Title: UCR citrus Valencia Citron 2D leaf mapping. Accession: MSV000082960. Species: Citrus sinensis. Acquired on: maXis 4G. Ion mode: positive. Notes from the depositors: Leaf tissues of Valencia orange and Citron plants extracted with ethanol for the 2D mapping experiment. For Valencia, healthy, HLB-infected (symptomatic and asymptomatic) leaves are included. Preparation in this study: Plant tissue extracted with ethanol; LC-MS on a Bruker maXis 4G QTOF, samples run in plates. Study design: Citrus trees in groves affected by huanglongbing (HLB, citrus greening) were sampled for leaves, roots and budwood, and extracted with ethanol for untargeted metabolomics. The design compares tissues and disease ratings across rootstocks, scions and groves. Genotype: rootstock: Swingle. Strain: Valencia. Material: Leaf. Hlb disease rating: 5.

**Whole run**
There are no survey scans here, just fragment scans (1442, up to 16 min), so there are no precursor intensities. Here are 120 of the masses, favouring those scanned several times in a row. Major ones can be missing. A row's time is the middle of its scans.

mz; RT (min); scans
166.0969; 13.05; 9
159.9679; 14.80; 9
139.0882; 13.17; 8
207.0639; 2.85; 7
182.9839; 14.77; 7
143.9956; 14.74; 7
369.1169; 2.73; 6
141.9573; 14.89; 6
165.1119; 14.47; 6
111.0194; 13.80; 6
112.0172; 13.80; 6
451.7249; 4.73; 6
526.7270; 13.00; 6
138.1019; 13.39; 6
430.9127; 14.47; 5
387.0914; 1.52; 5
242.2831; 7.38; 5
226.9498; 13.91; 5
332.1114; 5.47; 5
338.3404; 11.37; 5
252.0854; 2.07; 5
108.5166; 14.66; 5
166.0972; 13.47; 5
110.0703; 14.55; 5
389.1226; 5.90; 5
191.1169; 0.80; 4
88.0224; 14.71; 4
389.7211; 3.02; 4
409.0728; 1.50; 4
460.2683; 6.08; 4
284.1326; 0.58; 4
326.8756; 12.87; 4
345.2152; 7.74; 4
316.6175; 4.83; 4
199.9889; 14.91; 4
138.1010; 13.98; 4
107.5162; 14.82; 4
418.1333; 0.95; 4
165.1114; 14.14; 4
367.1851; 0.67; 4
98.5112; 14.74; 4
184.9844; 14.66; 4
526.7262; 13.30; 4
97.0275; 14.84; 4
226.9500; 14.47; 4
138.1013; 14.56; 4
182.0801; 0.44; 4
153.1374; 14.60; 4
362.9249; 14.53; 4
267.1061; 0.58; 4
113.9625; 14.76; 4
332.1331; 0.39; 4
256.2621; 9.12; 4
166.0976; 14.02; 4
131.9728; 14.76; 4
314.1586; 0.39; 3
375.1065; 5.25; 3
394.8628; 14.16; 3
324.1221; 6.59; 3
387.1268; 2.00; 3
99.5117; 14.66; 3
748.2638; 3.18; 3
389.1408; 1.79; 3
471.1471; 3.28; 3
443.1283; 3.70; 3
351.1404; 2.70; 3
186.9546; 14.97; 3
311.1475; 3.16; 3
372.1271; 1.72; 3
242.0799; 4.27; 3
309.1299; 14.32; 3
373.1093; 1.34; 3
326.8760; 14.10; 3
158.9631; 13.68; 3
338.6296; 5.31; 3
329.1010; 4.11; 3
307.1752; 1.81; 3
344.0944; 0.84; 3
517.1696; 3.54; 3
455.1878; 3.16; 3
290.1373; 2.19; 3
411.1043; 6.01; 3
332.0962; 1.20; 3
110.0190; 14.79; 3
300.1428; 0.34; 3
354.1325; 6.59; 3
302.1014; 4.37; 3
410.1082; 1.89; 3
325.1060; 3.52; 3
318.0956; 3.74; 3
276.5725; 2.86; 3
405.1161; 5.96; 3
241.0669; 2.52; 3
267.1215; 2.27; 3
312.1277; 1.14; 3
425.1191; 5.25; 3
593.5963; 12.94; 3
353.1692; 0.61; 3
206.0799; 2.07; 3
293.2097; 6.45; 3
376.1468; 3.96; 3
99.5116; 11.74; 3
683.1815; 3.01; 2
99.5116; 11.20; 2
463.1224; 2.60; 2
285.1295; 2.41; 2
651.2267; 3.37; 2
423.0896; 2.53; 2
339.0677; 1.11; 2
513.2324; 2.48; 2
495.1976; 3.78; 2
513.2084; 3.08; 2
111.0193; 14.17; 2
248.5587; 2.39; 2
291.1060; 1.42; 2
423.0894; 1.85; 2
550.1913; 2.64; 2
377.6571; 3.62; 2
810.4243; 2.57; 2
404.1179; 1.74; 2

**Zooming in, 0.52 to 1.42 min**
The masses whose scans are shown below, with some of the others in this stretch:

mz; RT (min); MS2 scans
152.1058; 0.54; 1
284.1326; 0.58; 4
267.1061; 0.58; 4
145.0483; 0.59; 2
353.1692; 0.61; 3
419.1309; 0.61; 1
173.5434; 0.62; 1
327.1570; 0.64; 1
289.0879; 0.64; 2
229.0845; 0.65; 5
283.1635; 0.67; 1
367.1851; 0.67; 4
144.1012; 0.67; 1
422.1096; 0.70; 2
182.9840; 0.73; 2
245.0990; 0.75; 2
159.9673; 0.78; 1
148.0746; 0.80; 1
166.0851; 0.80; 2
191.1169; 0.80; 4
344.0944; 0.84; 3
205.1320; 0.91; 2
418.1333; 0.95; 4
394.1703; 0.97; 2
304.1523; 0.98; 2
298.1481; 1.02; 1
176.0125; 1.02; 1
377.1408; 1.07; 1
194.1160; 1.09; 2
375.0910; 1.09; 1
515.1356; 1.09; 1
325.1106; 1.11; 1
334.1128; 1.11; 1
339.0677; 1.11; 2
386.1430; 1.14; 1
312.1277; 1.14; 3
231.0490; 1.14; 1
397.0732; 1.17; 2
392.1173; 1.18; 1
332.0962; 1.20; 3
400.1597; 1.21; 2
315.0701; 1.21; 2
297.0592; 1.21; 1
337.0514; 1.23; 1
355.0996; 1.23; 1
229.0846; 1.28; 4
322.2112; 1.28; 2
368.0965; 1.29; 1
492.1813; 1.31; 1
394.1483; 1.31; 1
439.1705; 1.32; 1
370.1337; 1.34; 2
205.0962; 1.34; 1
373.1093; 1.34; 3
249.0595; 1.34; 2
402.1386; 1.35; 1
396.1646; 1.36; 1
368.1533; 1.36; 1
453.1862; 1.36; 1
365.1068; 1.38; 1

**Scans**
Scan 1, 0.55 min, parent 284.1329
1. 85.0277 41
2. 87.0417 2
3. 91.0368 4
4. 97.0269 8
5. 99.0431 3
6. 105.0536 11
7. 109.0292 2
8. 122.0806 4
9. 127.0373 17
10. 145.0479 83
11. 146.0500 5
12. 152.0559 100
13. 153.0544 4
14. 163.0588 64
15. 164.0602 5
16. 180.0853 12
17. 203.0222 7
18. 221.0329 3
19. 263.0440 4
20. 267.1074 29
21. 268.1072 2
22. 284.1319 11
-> Assigned ions: 163.0588 C6H11O5+, 152.0559 C4H10NO5+, 145.0479 C6H9O4+. Composition C10H22NO8+; not identified further.

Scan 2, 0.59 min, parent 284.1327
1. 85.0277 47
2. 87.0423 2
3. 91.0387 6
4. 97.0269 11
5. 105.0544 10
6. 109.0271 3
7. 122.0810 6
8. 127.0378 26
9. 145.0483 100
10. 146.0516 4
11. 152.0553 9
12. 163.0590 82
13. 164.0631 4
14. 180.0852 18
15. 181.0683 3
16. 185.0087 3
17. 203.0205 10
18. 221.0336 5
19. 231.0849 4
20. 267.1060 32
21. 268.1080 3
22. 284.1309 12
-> C10H22NO8+; most likely C10H18O8 as [M+NH4]+. No structure assigned.

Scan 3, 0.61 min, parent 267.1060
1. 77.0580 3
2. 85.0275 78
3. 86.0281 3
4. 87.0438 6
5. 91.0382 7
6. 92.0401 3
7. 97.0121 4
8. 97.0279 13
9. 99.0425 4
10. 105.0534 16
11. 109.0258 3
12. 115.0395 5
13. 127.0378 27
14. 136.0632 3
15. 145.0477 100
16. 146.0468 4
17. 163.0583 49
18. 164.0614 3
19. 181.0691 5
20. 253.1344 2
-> Appears at about the same time as scan 2, and together they fit one molecule, C10H18O8, as [M+NH4]+ there and [M+H]+ here. So this ion is probably C10H19O8+.

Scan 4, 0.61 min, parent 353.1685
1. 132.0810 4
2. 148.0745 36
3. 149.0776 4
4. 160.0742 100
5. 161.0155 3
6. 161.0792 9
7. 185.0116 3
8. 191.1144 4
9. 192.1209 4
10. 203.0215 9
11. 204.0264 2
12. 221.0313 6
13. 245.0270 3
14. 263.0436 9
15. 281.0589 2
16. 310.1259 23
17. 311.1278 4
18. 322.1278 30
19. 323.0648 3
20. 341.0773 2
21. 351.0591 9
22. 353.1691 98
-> Assigned product ions: 322.1278 C16H20NO6+, 310.1259 C15H20NO6+, 160.0742 C10H10NO+, 148.0745 C9H10NO+. Tentatively CNCCc1c[nH]c2ccc(OC3OC(CO)C(O)C(O)C3O)cc12 or a related isomer (C17H24N2O6, [M+H]+). Likely class: Organooxygen compounds.

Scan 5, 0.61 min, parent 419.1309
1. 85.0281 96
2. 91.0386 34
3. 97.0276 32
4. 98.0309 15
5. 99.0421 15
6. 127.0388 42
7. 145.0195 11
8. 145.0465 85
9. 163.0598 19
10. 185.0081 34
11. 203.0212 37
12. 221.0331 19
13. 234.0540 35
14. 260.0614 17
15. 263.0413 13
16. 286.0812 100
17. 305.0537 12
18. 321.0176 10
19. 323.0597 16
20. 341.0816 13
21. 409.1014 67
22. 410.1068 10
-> Losses from the precursor: C6H6 to 341.0816. Fragments with one fitting formula: 91.0386 C3H7O3+, 85.0281 C4H5O2+.

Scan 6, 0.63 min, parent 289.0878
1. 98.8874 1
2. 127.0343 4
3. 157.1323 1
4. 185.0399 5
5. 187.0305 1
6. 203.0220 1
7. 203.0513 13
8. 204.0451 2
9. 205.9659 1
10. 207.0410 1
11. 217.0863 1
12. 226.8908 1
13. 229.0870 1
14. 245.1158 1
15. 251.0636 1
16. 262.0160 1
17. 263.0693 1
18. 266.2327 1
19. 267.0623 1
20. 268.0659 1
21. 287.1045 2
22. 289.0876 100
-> Appears at about the same time as scan 2, and together they fit one molecule, C10H18O8, as [M+NH4]+ there and [M+Na]+ here. That would make the ion C10H18NaO8+.
Possible structures for C10H18O8 [M+Na]+ (probability): CC(C)(OC1OC(CO)C(O)C(O)C1O)C(=O)O, p=0.17 | none of these, p=0.83

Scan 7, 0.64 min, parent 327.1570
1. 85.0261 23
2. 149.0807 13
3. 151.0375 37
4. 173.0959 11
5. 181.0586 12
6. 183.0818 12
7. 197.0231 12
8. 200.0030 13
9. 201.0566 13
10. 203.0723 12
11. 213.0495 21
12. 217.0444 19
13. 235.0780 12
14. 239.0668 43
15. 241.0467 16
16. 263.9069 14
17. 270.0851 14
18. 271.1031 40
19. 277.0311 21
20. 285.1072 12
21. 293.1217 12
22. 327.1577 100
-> Losses from the precursor: C3H6 to 285.1072. Ion formula probably C20H23O4+. A better scan would help confirm this.

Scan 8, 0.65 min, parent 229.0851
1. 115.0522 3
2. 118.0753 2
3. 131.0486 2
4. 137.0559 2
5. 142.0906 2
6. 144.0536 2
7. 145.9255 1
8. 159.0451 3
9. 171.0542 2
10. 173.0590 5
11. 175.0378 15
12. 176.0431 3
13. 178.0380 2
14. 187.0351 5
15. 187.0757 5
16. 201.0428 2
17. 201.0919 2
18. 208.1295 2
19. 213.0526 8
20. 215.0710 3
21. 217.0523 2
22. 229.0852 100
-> Fragments: 213.0526 C13H9O3+, 175.0378 C10H7O3+. Composition C14H13O3+; not identified further. Likely class: Coumarins and derivatives.

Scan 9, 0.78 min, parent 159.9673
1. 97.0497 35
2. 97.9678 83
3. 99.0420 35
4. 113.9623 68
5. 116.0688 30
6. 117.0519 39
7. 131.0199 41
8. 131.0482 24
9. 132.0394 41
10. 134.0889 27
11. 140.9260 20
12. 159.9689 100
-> Losses from the precursor: CH2O2 to 113.9623.

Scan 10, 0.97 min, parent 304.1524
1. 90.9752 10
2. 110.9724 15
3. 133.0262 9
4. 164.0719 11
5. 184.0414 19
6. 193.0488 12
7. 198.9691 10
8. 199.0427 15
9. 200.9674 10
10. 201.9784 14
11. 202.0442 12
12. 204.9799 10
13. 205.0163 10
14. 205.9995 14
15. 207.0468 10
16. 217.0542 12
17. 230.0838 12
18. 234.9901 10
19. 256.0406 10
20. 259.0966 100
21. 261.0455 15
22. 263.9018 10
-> Ion formula probably C17H22NO4+. A better scan would help confirm this. Much of the strong signal is not assigned to this ion.

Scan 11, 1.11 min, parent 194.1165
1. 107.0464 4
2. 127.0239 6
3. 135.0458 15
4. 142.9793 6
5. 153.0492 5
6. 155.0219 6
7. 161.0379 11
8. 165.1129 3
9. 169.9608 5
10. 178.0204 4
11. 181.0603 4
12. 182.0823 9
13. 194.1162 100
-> Composition C11H16NO2+; not identified further. A better scan would help confirm this.

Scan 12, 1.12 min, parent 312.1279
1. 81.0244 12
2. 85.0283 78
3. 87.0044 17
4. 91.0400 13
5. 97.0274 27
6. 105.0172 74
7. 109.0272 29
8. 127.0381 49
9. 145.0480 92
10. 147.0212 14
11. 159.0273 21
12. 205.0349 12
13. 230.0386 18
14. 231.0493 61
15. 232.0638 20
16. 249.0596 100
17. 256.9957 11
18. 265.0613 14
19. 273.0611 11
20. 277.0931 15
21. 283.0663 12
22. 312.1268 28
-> Assigned product ions: 249.0596 C9H13O8+, 145.0480 C6H9O4+, 105.0172 C3H5O4+, 85.0283 C4H5O2+. Ion formula probably C11H22NO9+.

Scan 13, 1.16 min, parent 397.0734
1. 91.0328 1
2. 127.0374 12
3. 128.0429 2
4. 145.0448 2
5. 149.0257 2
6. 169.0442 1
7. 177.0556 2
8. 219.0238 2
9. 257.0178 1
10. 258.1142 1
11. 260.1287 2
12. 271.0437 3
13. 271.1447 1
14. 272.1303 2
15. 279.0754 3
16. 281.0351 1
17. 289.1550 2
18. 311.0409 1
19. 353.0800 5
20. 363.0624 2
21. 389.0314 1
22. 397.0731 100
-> Losses from the precursor: CO2 to 353.0800. Ion formula probably C15H18NaO11+. A better scan would help confirm this.

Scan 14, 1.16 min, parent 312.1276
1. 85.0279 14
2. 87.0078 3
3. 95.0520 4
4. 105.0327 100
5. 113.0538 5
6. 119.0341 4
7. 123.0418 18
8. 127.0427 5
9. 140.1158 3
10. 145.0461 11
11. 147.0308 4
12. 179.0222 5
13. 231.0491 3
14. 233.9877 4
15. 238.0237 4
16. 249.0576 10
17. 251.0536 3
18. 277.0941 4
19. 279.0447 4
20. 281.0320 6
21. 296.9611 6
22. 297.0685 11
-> C11H22NO9+; most likely C11H18O9 as [M+NH4]+. No structure assigned. Likely class: Organooxygen compounds. A better scan would help confirm this.
Possible structures for C11H18O9 [M+NH4]+ (probability): CCOC1OC(COC(=O)CC(=O)O)C(O)C(O)C1O (in silico), p=0.17 | none of these, p=0.83

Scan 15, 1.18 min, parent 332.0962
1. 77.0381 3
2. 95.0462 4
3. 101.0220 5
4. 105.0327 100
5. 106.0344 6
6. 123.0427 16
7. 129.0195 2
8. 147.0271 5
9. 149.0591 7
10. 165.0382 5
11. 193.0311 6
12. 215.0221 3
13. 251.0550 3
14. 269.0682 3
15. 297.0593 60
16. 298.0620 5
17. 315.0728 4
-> Fragments: 297.0593 C13H13O8+, 123.0427 C7H7O2+, 105.0327 C7H5O+. C13H18NO9+; most likely C13H14O9 as [M+NH4]+. No structure assigned.
Possible structures for C13H14O9 [M+NH4]+ (probability): 2-benzoyloxy-3,4,5-trihydroxyhexanedioic acid, O=C(OC(C(=O)O)C(O)C(O)C(O)C(=O)O)c1ccccc1, p=0.50 | O=C(OC(C(O)C(=O)O)C(O)C(O)C(=O)O)c1ccccc1 (in silico), p=0.04 | none of these, p=0.46

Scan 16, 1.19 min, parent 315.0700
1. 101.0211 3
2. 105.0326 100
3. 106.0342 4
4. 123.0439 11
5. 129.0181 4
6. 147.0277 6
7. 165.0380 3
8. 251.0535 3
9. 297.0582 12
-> Appears at about the same time as scan 15, and together they fit one molecule, C13H14O9, as [M+NH4]+ there and [M+H]+ here. Losses from the precursor: H2O to 297.0582. Peaks explained: 297.0582 C13H13O8+, 105.0326 C7H5O+. Tentatively 2-benzoyloxy-3,4,5-trihydroxyhexanedioic acid, O=C(OC(C(=O)O)C(O)C(O)C(O)C(=O)O)c1ccccc1 (C13H14O9, [M+H]+).
Possible structures for C13H14O9 [M+H]+ (probability): 2-benzoyloxy-3,4,5-trihydroxyhexanedioic acid, O=C(OC(C(=O)O)C(O)C(O)C(O)C(=O)O)c1ccccc1, p=0.65 | none of these, p=0.35

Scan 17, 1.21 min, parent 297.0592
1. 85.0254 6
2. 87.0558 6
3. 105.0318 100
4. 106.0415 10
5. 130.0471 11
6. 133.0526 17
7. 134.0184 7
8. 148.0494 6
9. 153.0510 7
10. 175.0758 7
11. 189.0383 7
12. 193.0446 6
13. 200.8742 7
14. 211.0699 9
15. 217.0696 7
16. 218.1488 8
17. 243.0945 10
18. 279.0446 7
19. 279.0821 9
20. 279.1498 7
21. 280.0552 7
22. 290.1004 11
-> Appears at about the same time as scan 16, and together they fit one molecule, C13H14O9, as [M+H]+ there and [M+H-H2O]+ here. So this ion is probably C13H13O8+.
Possible structures for C13H12O8 [M+H]+ (probability): 2-(2-benzoyloxy-2-oxoethyl)-2-hydroxybutanedioic acid, O=C(O)CC(O)(CC(=O)OC(=O)c1ccccc1)C(=O)O, p=0.08 | 2-benzoyloxypropane-1,2,3-tricarboxylic acid, O=C(O)CC(CC(=O)O)(OC(=O)c1ccccc1)C(=O)O, p=0.05 | none of these, p=0.87

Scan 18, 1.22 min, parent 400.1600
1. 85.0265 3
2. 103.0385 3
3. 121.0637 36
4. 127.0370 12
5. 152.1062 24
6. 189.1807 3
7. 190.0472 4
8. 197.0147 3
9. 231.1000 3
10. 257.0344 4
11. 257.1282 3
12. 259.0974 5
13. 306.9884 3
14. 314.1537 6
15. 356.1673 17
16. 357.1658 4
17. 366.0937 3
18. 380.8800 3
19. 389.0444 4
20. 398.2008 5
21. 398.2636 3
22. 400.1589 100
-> Losses from the precursor: CO2 to 356.1673. C18H26NO9+; most likely C18H25NO9 as [M+H]+. No structure assigned. Likely class: Organooxygen compounds. A better scan would help confirm this.
Possible structures for C18H25NO9 [M+H]+ (probability): CNCCc1ccc(OC2OC(COC(=O)CC(=O)O)C(O)C(O)C2O)cc1 (in silico), p=0.20 | none of these, p=0.80

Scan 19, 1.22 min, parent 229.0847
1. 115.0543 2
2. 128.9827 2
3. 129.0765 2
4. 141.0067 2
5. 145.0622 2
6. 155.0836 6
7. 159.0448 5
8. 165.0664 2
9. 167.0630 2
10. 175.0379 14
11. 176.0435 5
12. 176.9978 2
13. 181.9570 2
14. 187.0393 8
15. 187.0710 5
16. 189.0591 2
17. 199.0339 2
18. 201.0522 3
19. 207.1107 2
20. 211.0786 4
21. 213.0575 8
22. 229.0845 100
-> Losses from the precursor: C2H4 to 201.0522, CH2O2 + H2O to 165.0664, C2H2O3 to 155.0836. Assigned product ions: 187.0393 C11H7O3+, 175.0379 C10H7O3+, 155.0836 C12H11+. Ion formula probably C14H13O3+.

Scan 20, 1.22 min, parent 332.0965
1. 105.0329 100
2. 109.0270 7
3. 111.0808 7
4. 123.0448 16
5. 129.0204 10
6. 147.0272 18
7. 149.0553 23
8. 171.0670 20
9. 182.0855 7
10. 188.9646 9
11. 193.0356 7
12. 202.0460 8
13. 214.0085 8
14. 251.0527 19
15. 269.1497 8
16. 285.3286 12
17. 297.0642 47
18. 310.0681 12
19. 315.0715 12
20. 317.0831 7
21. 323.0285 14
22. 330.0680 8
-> Elutes with scan 16, and together they fit one molecule, C13H14O9, as [M+H]+ there and [M+NH4]+ here. So this ion is probably C13H18NO9+.
Possible structures for C13H14O9 [M+NH4]+ (probability): 2-benzoyloxy-3,4,5-trihydroxyhexanedioic acid, O=C(OC(C(=O)O)C(O)C(O)C(O)C(=O)O)c1ccccc1, p=0.45 | O=C(OC(C(O)C(=O)O)C(O)C(O)C(=O)O)c1ccccc1 (in silico), p=0.04 | none of these, p=0.51

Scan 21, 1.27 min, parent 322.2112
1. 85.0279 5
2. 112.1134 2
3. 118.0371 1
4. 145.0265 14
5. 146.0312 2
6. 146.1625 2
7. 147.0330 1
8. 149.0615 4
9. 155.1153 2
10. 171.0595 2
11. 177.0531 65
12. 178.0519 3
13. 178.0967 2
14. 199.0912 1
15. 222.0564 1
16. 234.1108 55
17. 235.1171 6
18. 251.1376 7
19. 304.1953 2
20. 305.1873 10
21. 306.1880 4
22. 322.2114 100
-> Assigned product ions: 305.1873 C17H25N2O3+, 251.1376 C13H19N2O3+, 234.1108 C13H16NO3+, 177.0531 C10H9O3+, 85.0279 C4H5O2+. C17H28N3O3+; most likely C17H27N3O3 as [M+H]+. No structure assigned. Likely class: Phenols.
Possible structures for C17H27N3O3 [M+H]+ (probability): COc1cc(C=CC(=O)NCCCNCCCCN)ccc1O (in silico), p=0.18 | COc1cc(C=CC(=O)NCCCCNCCCN)ccc1O, p=0.15 | none of these, p=0.67

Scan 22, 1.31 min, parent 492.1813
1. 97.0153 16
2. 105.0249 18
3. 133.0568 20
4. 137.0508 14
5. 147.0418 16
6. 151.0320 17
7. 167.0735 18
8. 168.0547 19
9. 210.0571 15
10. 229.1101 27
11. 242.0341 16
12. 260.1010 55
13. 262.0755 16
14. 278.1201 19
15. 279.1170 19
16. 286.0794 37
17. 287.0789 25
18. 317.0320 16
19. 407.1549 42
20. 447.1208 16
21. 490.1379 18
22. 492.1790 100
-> Losses from the precursor: C2H7N to 447.1208.

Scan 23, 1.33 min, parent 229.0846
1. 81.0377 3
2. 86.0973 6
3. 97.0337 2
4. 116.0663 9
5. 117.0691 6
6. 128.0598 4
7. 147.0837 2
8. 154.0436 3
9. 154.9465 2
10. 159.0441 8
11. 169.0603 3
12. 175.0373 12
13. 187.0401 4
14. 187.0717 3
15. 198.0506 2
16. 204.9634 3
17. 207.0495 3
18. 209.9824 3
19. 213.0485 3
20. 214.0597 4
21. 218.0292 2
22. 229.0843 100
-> Losses from the precursor: C2H2O to 187.0717. Fragments with one fitting formula: 86.0973 C5H12N+. Often a marker: 86.0973 (leucine or isoleucine immonium); isomers are possible.

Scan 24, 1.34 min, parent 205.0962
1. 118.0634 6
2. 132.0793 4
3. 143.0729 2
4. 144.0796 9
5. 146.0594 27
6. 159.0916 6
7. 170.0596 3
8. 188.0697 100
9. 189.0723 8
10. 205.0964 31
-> Assigned product ions: 188.0697 C11H10NO2+, 146.0594 C9H8NO+, 144.0796 C10H10N+. [M+H]+, C11H12N2O2, NC(Cc1c[nH]c2ccccc12)C(=O)O, Tryptophan [level 2] Ambiguous: O=C(O)CNCc1c[nH]c2ccccc12 fits too.

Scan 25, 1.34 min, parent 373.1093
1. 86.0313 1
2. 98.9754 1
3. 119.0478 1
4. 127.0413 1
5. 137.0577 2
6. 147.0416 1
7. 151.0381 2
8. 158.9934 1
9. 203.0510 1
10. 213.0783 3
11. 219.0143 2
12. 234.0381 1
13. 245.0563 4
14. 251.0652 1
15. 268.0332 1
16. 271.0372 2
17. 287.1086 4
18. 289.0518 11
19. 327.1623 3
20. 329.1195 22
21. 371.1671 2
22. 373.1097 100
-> Losses from the precursor: CO2 to 329.1195, C3H2O3 to 287.1086. Ion formula probably C14H22NaO10+. A better scan would help confirm this.

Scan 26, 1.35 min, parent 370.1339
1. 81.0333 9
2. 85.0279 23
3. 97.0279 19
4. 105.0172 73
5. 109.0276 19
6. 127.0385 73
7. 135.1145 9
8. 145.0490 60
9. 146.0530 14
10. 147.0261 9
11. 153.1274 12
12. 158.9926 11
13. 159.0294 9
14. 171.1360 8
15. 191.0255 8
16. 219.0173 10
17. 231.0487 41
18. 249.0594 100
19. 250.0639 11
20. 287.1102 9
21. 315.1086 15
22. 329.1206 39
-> Assigned product ions: 249.0594 C9H13O8+, 105.0172 C3H5O4+. C13H24NO11+; most likely C13H20O11 as [M+NH4]+. No structure assigned.

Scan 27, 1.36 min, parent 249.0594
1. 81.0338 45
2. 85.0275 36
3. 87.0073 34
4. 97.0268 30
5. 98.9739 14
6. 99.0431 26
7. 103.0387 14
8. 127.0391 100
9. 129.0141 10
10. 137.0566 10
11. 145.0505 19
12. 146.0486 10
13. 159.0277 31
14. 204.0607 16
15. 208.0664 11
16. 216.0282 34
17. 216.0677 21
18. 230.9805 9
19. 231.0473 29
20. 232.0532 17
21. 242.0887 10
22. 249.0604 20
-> Appears at about the same time as scan 24, and together they fit one molecule, C11H12N2O2, as [M+H]+ there and [M+2Na-H]+ here. Going by this scan only: Losses from the precursor: H2O to 231.0473, C6H10O5 to 87.0073. Ion formula probably C9H13O8+. A better scan would help confirm this.
Possible structures for C9H12O8 [M+H]+ (probability): O=C1CC(=O)OC2C(O)C(O)OC(CO1)C2O, p=0.14 | COC(=O)C1OCOC2C(C(=O)O)OCOC12, p=0.05 | none of these, p=0.81

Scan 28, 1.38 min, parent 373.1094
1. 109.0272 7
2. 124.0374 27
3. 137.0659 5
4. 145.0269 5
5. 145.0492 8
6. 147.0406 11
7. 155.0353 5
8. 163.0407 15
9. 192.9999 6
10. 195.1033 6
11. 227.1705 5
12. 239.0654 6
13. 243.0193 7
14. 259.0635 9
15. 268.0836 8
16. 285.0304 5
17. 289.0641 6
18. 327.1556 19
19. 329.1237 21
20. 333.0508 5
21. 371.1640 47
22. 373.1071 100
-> Ion formula probably C14H22NaO10+. A better scan would help confirm this.

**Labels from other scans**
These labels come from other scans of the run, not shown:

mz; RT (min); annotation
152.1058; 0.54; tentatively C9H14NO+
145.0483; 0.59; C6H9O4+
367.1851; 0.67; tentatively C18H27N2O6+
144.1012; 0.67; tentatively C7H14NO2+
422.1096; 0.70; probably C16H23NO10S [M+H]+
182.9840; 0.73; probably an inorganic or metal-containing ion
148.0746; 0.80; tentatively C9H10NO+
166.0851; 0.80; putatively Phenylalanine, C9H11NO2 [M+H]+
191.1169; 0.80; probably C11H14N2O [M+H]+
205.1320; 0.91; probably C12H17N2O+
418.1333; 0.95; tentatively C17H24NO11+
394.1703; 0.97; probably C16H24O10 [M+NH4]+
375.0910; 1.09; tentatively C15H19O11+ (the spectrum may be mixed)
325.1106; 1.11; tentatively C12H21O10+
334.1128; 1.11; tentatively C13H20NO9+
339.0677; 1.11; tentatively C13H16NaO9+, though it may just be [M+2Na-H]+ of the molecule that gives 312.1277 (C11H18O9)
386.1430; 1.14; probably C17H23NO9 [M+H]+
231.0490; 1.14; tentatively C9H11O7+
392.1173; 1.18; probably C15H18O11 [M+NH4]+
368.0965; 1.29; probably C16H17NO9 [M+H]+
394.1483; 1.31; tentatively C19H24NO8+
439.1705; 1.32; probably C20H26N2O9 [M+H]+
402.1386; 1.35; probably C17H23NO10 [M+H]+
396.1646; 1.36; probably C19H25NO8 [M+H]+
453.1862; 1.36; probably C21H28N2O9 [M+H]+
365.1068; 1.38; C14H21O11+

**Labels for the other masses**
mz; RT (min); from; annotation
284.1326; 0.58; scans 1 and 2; probably C10H18O8 [M+NH4]+
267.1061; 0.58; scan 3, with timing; probably [M+H]+ of the molecule that gives 284.1326 (C10H18O8)
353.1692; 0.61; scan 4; tentatively CNCCc1c[nH]c2ccc(OC3OC(CO)C(O)C(O)C3O)cc12 or an isomer, C17H24N2O6 [M+H]+
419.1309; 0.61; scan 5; no label
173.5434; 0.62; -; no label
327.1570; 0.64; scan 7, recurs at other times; tentatively C20H23O4+ (perhaps background, or a peak's tail)
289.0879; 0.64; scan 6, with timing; probably [M+Na]+ of the molecule that gives 284.1326 (C10H18O8)
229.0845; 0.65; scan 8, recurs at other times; C14H13O3+ (perhaps background, or a peak's tail)
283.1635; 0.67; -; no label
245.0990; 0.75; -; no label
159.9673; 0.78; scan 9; no label
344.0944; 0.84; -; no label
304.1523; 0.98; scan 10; tentatively C17H22NO4+ (the spectrum may be mixed)
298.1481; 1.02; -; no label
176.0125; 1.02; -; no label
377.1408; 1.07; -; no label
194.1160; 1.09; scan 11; probably C11H16NO2+
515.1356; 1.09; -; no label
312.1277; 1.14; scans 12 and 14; probably C11H18O9 [M+NH4]+
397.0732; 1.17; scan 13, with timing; probably [M+Na]+ of the molecule that gives 392.1173 (C15H18O11)
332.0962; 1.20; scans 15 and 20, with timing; probably [M+NH4]+ of the molecule that gives 315.0701 (C13H14O9)
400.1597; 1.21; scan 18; probably C18H25NO9 [M+H]+
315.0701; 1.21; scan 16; tentatively 2-benzoyloxy-3,4,5-trihydroxyhexanedioic acid, C13H14O9 [M+H]+
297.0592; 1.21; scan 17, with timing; probably [M+H-H2O]+ of the molecule that gives 315.0701 (C13H14O9)
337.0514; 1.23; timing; probably [M+Na]+ of the molecule that gives 315.0701 (C13H14O9)
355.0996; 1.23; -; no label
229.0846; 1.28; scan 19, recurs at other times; tentatively C14H13O3+ (perhaps background, or a peak's tail)
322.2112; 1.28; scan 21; probably C17H27N3O3 [M+H]+
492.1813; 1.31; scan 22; no label
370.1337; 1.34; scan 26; probably C13H20O11 [M+NH4]+
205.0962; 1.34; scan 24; putatively Tryptophan or an isomer, C11H12N2O2 [M+H]+
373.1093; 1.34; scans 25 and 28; tentatively C14H22NaO10+
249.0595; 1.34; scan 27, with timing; tentatively C9H13O8+, though it may just be [M+2Na-H]+ of the molecule that gives 205.0962 (putatively Tryptophan or an isomer)
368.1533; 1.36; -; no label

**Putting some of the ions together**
- At 0.58 min, 3 masses probably come from one molecule, C10H18O8: 284.1326 [M+NH4]+, 267.1061 [M+H]+ and 289.0879 [M+Na]+.
- At 1.18 min, 2 masses probably come from one molecule, C15H18O11: 392.1173 [M+NH4]+ and 397.0732 [M+Na]+.
- At 1.21 min, 4 masses probably come from one molecule, tentatively 2-benzoyloxy-3,4,5-trihydroxyhexanedioic acid (C13H14O9): 315.0701 [M+H]+, 337.0514 [M+Na]+, 332.0962 [M+NH4]+ and 297.0592 [M+H-H2O]+.